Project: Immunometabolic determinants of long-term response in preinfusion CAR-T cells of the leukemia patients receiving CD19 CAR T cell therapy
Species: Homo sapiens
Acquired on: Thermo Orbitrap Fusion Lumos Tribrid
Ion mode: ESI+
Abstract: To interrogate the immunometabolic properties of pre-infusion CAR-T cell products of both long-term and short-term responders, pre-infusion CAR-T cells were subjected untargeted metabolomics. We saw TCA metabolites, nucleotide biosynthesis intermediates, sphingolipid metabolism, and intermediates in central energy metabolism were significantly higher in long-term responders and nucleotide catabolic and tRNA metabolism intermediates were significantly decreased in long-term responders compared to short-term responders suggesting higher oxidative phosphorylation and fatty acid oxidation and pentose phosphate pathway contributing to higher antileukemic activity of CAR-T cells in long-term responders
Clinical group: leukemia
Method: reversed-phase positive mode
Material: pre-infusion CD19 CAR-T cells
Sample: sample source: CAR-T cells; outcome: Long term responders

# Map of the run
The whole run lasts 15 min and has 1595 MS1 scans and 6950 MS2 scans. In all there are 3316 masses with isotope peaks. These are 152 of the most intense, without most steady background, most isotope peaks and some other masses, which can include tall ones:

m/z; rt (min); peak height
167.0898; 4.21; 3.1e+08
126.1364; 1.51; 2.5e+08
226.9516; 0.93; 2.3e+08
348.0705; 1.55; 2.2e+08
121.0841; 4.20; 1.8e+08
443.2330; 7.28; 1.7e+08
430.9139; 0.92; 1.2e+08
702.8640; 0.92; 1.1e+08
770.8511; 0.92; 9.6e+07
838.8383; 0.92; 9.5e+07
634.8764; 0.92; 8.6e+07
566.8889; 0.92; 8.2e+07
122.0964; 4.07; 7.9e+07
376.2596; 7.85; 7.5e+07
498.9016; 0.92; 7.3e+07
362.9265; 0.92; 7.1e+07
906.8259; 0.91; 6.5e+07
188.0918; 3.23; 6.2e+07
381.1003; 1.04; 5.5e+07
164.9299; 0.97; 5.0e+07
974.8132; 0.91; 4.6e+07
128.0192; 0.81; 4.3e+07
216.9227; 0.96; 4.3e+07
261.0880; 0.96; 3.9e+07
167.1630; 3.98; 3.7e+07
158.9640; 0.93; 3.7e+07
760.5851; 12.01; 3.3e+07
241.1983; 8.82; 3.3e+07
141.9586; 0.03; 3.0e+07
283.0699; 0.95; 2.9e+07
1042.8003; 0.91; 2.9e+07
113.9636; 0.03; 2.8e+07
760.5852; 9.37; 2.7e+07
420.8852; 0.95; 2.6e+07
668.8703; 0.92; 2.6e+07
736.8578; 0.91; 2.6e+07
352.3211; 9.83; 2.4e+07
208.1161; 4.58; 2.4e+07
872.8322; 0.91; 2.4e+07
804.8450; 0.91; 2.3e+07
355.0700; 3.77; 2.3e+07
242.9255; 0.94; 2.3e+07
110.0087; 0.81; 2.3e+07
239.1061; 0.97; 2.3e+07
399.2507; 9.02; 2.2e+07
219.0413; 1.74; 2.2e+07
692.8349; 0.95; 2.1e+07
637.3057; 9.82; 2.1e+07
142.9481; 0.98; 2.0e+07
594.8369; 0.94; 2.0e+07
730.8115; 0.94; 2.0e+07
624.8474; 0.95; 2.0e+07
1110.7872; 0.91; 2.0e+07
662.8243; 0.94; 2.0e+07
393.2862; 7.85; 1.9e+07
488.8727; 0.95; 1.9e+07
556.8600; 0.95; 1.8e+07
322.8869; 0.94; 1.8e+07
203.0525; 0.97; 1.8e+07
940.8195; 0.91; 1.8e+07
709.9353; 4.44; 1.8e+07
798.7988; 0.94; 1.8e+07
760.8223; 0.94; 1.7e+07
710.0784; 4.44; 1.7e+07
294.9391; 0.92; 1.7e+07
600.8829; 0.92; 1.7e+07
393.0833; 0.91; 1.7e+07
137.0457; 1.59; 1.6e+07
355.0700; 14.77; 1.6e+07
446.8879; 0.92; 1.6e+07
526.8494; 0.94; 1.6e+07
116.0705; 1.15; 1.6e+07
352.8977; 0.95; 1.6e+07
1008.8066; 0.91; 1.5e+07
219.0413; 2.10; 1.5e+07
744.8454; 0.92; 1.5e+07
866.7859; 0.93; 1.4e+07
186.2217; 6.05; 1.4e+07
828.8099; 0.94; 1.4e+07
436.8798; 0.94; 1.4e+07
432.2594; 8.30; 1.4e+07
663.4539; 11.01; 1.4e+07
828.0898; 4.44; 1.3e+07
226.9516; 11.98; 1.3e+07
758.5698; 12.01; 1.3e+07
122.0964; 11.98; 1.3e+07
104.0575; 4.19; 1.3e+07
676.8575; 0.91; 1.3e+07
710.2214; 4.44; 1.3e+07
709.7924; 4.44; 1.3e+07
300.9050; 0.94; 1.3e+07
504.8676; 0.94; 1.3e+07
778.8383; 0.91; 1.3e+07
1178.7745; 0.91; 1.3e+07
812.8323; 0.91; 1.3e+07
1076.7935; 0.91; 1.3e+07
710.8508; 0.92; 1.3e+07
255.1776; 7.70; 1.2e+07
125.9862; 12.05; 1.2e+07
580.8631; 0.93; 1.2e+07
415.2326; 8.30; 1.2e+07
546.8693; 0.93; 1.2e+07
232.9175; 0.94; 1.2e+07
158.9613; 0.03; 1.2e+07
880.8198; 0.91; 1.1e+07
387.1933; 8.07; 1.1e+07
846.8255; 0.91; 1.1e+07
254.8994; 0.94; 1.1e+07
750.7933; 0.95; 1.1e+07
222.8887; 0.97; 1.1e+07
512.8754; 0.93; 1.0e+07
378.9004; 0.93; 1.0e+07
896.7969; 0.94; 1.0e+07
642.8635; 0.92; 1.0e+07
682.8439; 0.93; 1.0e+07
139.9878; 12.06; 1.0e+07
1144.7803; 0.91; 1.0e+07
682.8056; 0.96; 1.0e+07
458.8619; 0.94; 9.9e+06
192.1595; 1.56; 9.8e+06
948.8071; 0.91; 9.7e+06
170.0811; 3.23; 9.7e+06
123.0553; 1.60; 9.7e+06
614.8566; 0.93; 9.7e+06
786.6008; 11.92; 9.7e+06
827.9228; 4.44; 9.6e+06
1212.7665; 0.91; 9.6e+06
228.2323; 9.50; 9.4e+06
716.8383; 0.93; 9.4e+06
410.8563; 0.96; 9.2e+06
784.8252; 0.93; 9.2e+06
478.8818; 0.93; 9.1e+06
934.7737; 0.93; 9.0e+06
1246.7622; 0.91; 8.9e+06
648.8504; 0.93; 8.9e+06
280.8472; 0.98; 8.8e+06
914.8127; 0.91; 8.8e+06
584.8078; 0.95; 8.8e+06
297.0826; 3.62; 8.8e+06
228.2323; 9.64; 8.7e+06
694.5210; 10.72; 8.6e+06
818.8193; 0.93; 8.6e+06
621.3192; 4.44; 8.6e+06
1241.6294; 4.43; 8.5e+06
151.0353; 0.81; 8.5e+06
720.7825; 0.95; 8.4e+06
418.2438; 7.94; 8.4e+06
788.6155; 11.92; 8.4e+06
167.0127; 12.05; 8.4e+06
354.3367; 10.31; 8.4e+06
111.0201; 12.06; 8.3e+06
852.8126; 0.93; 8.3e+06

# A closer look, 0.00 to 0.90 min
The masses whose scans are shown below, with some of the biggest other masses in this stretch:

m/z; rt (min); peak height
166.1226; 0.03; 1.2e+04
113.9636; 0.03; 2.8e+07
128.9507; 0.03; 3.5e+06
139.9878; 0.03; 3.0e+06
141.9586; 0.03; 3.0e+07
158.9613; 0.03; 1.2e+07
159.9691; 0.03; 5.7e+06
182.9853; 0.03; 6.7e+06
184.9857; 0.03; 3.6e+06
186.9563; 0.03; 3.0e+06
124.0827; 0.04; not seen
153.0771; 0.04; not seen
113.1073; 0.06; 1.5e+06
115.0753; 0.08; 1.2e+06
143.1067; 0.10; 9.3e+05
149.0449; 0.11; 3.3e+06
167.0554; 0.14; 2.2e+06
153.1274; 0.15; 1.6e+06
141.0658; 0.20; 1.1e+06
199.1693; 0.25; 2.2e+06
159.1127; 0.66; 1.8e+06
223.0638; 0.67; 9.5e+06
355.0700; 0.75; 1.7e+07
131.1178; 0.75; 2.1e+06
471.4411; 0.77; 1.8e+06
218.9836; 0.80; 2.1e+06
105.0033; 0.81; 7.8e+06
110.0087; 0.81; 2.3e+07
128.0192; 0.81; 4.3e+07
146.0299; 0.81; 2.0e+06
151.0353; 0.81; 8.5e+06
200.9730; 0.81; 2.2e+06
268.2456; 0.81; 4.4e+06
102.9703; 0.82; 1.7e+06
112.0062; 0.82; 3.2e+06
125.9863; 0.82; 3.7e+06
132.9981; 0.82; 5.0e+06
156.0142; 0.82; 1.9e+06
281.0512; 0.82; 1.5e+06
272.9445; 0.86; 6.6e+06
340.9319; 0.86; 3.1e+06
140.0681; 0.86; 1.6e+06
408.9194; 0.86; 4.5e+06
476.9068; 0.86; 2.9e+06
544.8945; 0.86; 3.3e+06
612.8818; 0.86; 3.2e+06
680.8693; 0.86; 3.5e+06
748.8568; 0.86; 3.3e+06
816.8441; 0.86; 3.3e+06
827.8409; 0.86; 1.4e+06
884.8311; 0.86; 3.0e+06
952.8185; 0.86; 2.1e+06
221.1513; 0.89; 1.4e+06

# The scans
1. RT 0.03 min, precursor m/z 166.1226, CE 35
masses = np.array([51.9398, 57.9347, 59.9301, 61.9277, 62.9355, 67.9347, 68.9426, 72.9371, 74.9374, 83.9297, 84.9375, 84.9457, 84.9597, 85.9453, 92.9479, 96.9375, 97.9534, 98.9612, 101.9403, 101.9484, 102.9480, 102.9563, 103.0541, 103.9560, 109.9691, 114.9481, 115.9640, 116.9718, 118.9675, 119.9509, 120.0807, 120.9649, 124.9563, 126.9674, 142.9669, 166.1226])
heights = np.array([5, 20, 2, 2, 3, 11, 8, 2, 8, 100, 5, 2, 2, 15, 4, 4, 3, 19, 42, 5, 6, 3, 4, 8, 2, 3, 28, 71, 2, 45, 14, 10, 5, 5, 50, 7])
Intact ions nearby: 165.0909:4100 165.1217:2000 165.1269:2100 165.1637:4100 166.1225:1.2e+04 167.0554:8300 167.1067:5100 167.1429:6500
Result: Tentative composition C10H16NO+. A better scan would help confirm this. Much of the strong signal is not assigned to this ion.

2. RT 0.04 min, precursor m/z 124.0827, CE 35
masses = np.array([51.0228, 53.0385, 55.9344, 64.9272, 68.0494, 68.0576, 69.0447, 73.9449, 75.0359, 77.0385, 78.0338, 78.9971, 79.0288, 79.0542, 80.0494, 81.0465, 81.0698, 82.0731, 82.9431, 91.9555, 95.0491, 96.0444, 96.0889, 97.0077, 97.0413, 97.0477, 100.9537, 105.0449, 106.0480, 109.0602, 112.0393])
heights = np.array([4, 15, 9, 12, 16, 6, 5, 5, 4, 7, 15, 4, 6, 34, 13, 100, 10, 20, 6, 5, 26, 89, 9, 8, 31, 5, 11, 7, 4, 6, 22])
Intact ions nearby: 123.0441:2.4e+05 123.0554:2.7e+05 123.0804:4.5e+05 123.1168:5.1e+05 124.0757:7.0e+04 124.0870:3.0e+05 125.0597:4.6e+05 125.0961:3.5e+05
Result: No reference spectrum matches. No confident formula. Mass differences fit C2H2O to 82.0731.

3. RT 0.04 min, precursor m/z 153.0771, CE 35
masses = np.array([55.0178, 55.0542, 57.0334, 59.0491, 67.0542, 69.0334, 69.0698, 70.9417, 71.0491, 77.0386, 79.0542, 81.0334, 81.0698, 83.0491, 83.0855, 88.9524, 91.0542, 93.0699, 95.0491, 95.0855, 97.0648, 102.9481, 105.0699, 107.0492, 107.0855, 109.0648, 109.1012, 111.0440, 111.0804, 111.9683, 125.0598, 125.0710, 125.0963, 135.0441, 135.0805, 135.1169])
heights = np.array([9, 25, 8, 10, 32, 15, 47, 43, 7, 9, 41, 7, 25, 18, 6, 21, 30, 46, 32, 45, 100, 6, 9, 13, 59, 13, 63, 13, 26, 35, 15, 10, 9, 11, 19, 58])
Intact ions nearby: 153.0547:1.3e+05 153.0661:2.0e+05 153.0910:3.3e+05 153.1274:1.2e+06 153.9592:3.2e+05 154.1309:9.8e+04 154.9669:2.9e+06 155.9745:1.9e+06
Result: Ion C6H9N4O+, likely [M+H]+ of C6H8N4O; structure open.

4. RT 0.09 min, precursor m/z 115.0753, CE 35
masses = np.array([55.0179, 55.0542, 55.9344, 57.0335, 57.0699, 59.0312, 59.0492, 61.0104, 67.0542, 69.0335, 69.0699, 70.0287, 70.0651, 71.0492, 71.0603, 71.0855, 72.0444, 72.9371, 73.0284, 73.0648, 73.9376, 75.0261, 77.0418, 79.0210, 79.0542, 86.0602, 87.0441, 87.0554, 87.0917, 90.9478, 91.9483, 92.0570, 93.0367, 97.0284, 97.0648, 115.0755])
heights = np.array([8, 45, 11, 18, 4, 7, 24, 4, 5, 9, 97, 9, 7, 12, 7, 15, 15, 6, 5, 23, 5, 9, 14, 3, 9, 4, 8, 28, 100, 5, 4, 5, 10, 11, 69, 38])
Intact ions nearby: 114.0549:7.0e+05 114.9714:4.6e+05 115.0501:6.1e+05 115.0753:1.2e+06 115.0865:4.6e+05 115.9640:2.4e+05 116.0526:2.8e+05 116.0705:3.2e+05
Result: Ion C6H11O2+, likely [M+H]+ of C6H10O2; structure open. The spectrum may be mixed.
Peak assignments: 115.0755 C6H11O2+ precursor | 97.0648 C6H9O+ (loss of H2O) | 87.0441 C4H7O2+ (loss of C2H4) | 79.0542 C6H7+ (loss of 2 H2O) | 73.0648 C4H9O+ (loss of C2H2O) | 73.0284 C3H5O2+ (loss of C3H6) | 71.0855 C5H11+ (loss of CO2) | 71.0492 C4H7O+ (loss of C2H4O) | 69.0699 C5H9+ (loss of CH2O2) | 69.0335 C4H5O+ (loss of C2H6O) | 67.0542 C5H7+ (loss of CH4O2) | 59.0492 C3H7O+ (loss of C3H4O) | 57.0699 C4H9+ (loss of C2H2O2) | 57.0335 C3H5O+ (loss of C3H6O) | 55.0542 C4H7+ (loss of C2H4O2) | 55.0179 C3H3O+ (loss of C3H8O)
Ranked candidates for C6H10O2 [M+H]+: 3-hexenoic acid, CCC=CCC(=O)O (0.10) | 4-methyl-4-pentenoic acid, C=C(C)CCC(=O)O (0.08) | 5-Hexanolide, CC1CCCC(=O)O1 (0.04) | 4-ethyl-4-methyloxetan-2-one, CCC1(C)CC(=O)O1 (0.03) | other (0.75)

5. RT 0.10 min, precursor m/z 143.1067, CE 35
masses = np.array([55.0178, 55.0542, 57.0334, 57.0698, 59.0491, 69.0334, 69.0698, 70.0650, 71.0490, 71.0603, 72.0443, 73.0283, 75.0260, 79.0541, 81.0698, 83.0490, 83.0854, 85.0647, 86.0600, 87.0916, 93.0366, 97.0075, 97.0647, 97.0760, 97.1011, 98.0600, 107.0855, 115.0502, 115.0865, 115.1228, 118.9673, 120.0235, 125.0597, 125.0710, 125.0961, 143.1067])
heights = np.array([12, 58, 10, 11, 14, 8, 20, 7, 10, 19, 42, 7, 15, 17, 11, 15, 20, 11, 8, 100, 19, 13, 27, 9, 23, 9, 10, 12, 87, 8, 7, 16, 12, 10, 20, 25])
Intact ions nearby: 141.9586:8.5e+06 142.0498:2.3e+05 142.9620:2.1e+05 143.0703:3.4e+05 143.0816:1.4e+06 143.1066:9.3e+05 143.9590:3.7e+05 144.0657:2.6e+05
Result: Ion C8H15O2+, likely [M+H]+ of C8H14O2; structure open. The spectrum may be mixed.

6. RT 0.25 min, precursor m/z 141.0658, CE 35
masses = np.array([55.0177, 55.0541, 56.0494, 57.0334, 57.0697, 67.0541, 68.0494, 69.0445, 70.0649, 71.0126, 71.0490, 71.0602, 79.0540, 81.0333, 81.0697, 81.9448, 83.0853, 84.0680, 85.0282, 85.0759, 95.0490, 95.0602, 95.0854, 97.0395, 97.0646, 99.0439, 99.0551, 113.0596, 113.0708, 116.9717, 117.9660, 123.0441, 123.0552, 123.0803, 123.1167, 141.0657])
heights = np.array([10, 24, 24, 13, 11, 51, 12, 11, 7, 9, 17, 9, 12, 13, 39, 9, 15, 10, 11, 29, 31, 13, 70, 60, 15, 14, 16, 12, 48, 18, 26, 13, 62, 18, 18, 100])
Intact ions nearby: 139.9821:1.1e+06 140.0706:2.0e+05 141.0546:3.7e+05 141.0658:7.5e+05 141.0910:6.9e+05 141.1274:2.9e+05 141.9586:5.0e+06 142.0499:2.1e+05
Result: Ion formula C6H9N2O2+; adduct and structure open. The spectrum may be mixed.
Peak assignments: 141.0657 C6H9N2O2+ precursor | 123.0552 C6H7N2O+ (loss of H2O) | 113.0708 C5H9N2O+ (loss of CO) | 99.0551 C4H7N2O+ (loss of C2H2O) | 97.0395 C4H5N2O+ (loss of C2H4O) | 95.0602 C5H7N2+ (loss of CH2O2) | 85.0759 C4H9N2+ (loss of C2O2) | 85.0282 C4H5O2+ (loss of C2H4N2) | 81.0333 C5H5O+ (loss of CH4N2O) | 71.0602 C3H7N2+ (loss of C3H2O2) | 71.0490 C4H7O+ (loss of C2H2N2O) | 71.0126 C3H3O2+ (loss of C3H6N2) | 70.0649 C4H8N+ (loss of C2HNO2) | 69.0445 C3H5N2+ (loss of C3H4O2) | 68.0494 C4H6N+ (loss of C2H3NO2) | 67.0541 C5H7+ (loss of CH2N2O2) | 57.0697 C4H9+ (loss of C2N2O2) | 57.0334 C3H5O+ (loss of C3H4N2O) | 56.0494 C3H6N+ (loss of C3H3NO2) | 55.0541 C4H7+ (loss of C2H2N2O2) | 55.0177 C3H3O+ (loss of C3H6N2O)

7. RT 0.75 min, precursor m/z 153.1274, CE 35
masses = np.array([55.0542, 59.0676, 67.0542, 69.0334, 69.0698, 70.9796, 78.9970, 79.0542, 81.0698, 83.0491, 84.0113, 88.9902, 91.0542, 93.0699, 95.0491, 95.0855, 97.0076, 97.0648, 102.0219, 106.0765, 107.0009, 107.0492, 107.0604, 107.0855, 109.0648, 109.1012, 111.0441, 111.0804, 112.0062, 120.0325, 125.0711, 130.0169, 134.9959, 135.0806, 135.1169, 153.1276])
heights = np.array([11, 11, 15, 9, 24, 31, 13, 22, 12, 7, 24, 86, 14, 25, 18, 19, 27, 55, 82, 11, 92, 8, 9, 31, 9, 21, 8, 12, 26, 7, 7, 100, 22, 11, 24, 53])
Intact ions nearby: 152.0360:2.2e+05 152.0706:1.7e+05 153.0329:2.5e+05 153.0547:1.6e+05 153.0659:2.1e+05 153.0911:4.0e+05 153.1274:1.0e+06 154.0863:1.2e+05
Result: Ion C10H17O+, likely [M+H]+ of C10H16O; structure open. Much of the strong signal is not assigned to this ion. The spectrum may be mixed.

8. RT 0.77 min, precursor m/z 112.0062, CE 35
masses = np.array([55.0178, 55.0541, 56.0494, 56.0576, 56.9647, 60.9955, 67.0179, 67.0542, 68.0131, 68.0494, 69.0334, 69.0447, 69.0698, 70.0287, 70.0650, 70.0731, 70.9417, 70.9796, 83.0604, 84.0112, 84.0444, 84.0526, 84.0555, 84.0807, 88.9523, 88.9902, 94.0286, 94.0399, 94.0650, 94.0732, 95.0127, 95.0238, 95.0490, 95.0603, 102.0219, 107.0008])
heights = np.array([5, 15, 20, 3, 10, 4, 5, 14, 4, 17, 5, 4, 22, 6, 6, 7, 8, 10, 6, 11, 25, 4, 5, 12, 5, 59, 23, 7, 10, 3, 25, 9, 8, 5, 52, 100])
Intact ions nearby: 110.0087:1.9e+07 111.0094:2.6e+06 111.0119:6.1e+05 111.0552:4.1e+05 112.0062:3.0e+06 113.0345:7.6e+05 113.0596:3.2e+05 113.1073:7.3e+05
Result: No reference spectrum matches. No confident formula. Mass differences fit CO to 84.0112.

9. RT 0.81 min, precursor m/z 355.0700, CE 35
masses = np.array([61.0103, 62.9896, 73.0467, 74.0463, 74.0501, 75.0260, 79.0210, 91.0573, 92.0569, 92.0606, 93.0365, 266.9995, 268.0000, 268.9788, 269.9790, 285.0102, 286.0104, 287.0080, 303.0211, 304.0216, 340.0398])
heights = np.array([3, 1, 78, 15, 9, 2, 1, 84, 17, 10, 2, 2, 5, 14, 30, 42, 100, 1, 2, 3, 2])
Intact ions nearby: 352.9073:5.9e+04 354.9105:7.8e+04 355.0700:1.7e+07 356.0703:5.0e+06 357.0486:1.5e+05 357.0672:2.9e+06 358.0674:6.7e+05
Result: Reads as siloxane background ion. A better scan would help confirm this.

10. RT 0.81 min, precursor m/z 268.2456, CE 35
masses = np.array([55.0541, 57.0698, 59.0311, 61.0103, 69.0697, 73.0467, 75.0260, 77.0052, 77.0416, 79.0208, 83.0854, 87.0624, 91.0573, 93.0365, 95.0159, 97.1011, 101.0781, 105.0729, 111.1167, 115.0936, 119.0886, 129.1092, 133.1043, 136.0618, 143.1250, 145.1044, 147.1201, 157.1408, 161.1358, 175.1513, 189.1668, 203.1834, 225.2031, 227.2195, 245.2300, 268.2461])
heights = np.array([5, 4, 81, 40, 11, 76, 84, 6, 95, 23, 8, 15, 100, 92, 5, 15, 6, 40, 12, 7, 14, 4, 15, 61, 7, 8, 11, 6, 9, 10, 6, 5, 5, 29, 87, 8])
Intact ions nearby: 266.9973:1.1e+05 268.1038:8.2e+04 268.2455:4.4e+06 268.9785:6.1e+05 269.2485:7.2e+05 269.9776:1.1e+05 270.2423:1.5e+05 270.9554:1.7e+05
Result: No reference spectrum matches. No confident formula. By mass alone: 55.0541 C4H7+.

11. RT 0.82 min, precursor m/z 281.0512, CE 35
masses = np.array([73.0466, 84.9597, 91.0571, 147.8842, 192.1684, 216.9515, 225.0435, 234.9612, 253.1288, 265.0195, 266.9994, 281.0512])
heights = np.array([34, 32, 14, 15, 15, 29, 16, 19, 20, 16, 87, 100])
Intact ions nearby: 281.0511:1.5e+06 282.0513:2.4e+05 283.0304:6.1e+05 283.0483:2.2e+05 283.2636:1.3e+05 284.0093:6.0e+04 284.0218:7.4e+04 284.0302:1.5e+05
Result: Reads as siloxane background ion. A better scan would help confirm this.

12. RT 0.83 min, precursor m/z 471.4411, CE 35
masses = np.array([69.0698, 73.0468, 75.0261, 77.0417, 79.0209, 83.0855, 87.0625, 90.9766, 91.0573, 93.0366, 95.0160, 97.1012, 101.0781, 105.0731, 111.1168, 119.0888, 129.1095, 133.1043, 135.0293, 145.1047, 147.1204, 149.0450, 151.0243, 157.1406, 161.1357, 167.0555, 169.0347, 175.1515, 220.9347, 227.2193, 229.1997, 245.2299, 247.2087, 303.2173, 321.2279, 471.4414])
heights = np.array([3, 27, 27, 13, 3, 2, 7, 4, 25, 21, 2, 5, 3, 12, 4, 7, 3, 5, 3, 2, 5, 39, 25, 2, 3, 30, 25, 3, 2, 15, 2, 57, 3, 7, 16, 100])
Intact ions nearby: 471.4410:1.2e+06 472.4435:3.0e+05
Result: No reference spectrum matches. No confident formula. By mass alone: 111.1168 C8H15+, 97.1012 C7H13+, 69.0698 C5H9+.

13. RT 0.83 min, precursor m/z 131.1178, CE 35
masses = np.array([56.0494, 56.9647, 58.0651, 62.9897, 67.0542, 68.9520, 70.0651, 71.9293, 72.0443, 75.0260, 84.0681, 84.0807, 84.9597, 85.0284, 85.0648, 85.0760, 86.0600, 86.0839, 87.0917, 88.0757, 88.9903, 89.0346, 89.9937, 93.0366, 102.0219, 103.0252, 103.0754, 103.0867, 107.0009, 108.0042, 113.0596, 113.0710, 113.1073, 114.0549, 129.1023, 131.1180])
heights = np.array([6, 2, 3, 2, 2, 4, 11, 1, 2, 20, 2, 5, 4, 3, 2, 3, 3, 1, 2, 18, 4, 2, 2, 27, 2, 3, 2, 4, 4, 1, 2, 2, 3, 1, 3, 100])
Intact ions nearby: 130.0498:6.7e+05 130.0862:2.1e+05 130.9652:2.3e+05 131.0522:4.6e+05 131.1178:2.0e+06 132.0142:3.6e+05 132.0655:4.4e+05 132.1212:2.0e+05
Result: Ion formula C6H15N2O+; adduct and structure open. May be an in-source fragment.

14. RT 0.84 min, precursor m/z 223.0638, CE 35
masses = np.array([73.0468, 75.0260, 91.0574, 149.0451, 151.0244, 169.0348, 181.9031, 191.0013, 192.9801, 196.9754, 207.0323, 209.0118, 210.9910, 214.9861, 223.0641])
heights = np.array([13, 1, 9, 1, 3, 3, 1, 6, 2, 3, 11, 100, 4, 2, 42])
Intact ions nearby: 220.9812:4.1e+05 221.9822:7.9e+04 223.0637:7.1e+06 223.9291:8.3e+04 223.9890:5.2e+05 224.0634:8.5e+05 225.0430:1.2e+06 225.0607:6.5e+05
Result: Reads as metal adduct ion.

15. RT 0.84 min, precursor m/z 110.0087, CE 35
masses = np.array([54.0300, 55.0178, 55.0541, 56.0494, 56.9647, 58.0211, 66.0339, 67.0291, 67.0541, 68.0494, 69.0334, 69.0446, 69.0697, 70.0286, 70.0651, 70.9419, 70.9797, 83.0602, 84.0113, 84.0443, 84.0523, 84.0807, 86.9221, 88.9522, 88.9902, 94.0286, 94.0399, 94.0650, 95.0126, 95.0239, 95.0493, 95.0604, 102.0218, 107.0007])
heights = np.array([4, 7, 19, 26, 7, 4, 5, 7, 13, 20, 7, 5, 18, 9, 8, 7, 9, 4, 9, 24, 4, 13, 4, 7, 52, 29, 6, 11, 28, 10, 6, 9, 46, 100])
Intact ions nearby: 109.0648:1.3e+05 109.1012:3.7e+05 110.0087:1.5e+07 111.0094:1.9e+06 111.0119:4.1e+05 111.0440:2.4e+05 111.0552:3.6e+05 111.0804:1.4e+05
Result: Reads as magnesium adduct ion (MgC3H4NO2+). A better scan would help confirm this.

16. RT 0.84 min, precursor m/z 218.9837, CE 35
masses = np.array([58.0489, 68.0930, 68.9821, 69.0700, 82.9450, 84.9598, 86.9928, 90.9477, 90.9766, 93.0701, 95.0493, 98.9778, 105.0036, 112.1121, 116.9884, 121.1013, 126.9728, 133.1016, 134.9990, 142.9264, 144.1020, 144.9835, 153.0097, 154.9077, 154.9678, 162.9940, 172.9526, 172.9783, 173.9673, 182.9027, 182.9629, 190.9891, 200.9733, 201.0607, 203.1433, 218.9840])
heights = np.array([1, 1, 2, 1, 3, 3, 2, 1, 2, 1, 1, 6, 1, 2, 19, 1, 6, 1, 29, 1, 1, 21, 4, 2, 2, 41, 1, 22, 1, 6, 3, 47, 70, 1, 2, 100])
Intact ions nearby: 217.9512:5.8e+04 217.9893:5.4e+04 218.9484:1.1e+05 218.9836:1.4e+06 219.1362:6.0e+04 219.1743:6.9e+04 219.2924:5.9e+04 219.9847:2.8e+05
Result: Tentative composition C7H4N2NaO3S+. This spectrum alone may not be enough to confirm it.
Peak assignments: 218.9840 C7H4N2NaO3S+ precursor | 190.9891 C6H4N2NaO2S+ (loss of CO) | 162.9940 C5H4N2NaOS+ (loss of C2O2) | 134.9990 C4H4N2NaS+ (loss of C3O3)

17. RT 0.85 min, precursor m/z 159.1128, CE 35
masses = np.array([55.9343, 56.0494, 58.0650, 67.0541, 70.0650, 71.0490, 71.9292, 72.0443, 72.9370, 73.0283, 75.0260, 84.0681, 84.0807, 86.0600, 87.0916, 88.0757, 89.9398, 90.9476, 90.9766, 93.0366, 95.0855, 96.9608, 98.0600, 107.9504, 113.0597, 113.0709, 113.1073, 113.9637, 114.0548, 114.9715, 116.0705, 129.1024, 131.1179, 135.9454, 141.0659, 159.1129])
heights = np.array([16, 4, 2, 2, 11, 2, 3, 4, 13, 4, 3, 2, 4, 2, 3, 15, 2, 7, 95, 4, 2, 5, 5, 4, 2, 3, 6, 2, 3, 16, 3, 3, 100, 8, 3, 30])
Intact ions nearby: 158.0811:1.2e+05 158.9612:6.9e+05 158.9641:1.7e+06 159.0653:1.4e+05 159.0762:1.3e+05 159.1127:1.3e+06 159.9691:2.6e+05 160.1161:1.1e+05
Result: Tentatively 4-(2-hydroxyethyl)piperazine-1-carbaldehyde, O=CN1CCN(CCO)CC1 or a related isomer (C7H14N2O2, [M+H]+). The spectrum may be mixed.

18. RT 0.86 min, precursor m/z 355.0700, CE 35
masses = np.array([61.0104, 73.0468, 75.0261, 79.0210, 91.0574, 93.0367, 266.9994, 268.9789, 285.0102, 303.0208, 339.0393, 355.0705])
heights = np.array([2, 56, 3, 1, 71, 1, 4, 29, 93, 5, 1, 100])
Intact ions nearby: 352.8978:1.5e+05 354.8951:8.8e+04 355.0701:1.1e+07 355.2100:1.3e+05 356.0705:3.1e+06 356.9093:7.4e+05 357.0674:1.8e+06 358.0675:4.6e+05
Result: Reads as siloxane background ion.

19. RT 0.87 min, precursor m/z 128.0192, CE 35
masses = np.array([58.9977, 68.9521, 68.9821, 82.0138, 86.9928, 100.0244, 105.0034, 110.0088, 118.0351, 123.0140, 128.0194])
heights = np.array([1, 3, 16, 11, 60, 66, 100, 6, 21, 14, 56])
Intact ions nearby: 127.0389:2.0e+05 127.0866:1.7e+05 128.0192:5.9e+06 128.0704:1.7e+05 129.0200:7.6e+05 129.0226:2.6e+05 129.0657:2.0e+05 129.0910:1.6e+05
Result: Reads as magnesium adduct ion (MgC3H6NO3+).

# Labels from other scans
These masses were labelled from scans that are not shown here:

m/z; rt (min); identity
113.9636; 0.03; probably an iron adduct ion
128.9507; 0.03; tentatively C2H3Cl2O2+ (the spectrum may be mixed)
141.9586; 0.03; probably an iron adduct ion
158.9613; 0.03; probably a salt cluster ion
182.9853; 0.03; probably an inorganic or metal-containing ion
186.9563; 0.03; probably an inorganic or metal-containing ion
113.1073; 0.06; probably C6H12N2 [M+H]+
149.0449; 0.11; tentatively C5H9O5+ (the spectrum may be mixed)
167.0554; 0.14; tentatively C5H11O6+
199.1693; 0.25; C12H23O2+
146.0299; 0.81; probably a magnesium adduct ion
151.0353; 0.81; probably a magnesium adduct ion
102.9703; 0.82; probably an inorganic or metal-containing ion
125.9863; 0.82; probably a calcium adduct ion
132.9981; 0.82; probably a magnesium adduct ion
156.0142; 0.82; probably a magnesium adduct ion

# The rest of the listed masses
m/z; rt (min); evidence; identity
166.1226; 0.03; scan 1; tentatively C10H16NO+ (the spectrum may be mixed)
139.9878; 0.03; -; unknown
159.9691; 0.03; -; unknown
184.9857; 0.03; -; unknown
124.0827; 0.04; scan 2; unknown
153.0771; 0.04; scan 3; probably C6H8N4O [M+H]+ (not in the survey scan, so doubtful)
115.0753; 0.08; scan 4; probably C6H10O2 [M+H]+ (the spectrum may be mixed)
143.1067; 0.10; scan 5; probably C8H14O2 [M+H]+ (the spectrum may be mixed)
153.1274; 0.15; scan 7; probably C10H16O [M+H]+ (the spectrum may be mixed)
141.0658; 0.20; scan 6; C6H9N2O2+ (the spectrum may be mixed)
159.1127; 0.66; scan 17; tentatively 4-(2-hydroxyethyl)piperazine-1-carbaldehyde or an isomer, C7H14N2O2 [M+H]+ (the spectrum may be mixed), usually a lab contaminant
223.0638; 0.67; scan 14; probably a metal adduct ion
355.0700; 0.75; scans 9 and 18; probably a siloxane background ion
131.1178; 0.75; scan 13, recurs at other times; probably C6H15N2O+ (perhaps background, or a peak's tail)
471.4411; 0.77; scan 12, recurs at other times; unknown (perhaps background, or a peak's tail)
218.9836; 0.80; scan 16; tentatively C7H4N2NaO3S+
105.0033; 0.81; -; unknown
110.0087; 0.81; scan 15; probably a magnesium adduct ion
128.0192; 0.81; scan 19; probably a magnesium adduct ion
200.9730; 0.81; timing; probably an in-source fragment of the molecule that gives 218.9836 (tentatively C7H4N2NaO3S+)
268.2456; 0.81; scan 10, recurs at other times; unknown (perhaps background, or a peak's tail)
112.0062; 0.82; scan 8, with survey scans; probably an isotope peak of 110.0087
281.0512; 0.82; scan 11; probably a siloxane background ion
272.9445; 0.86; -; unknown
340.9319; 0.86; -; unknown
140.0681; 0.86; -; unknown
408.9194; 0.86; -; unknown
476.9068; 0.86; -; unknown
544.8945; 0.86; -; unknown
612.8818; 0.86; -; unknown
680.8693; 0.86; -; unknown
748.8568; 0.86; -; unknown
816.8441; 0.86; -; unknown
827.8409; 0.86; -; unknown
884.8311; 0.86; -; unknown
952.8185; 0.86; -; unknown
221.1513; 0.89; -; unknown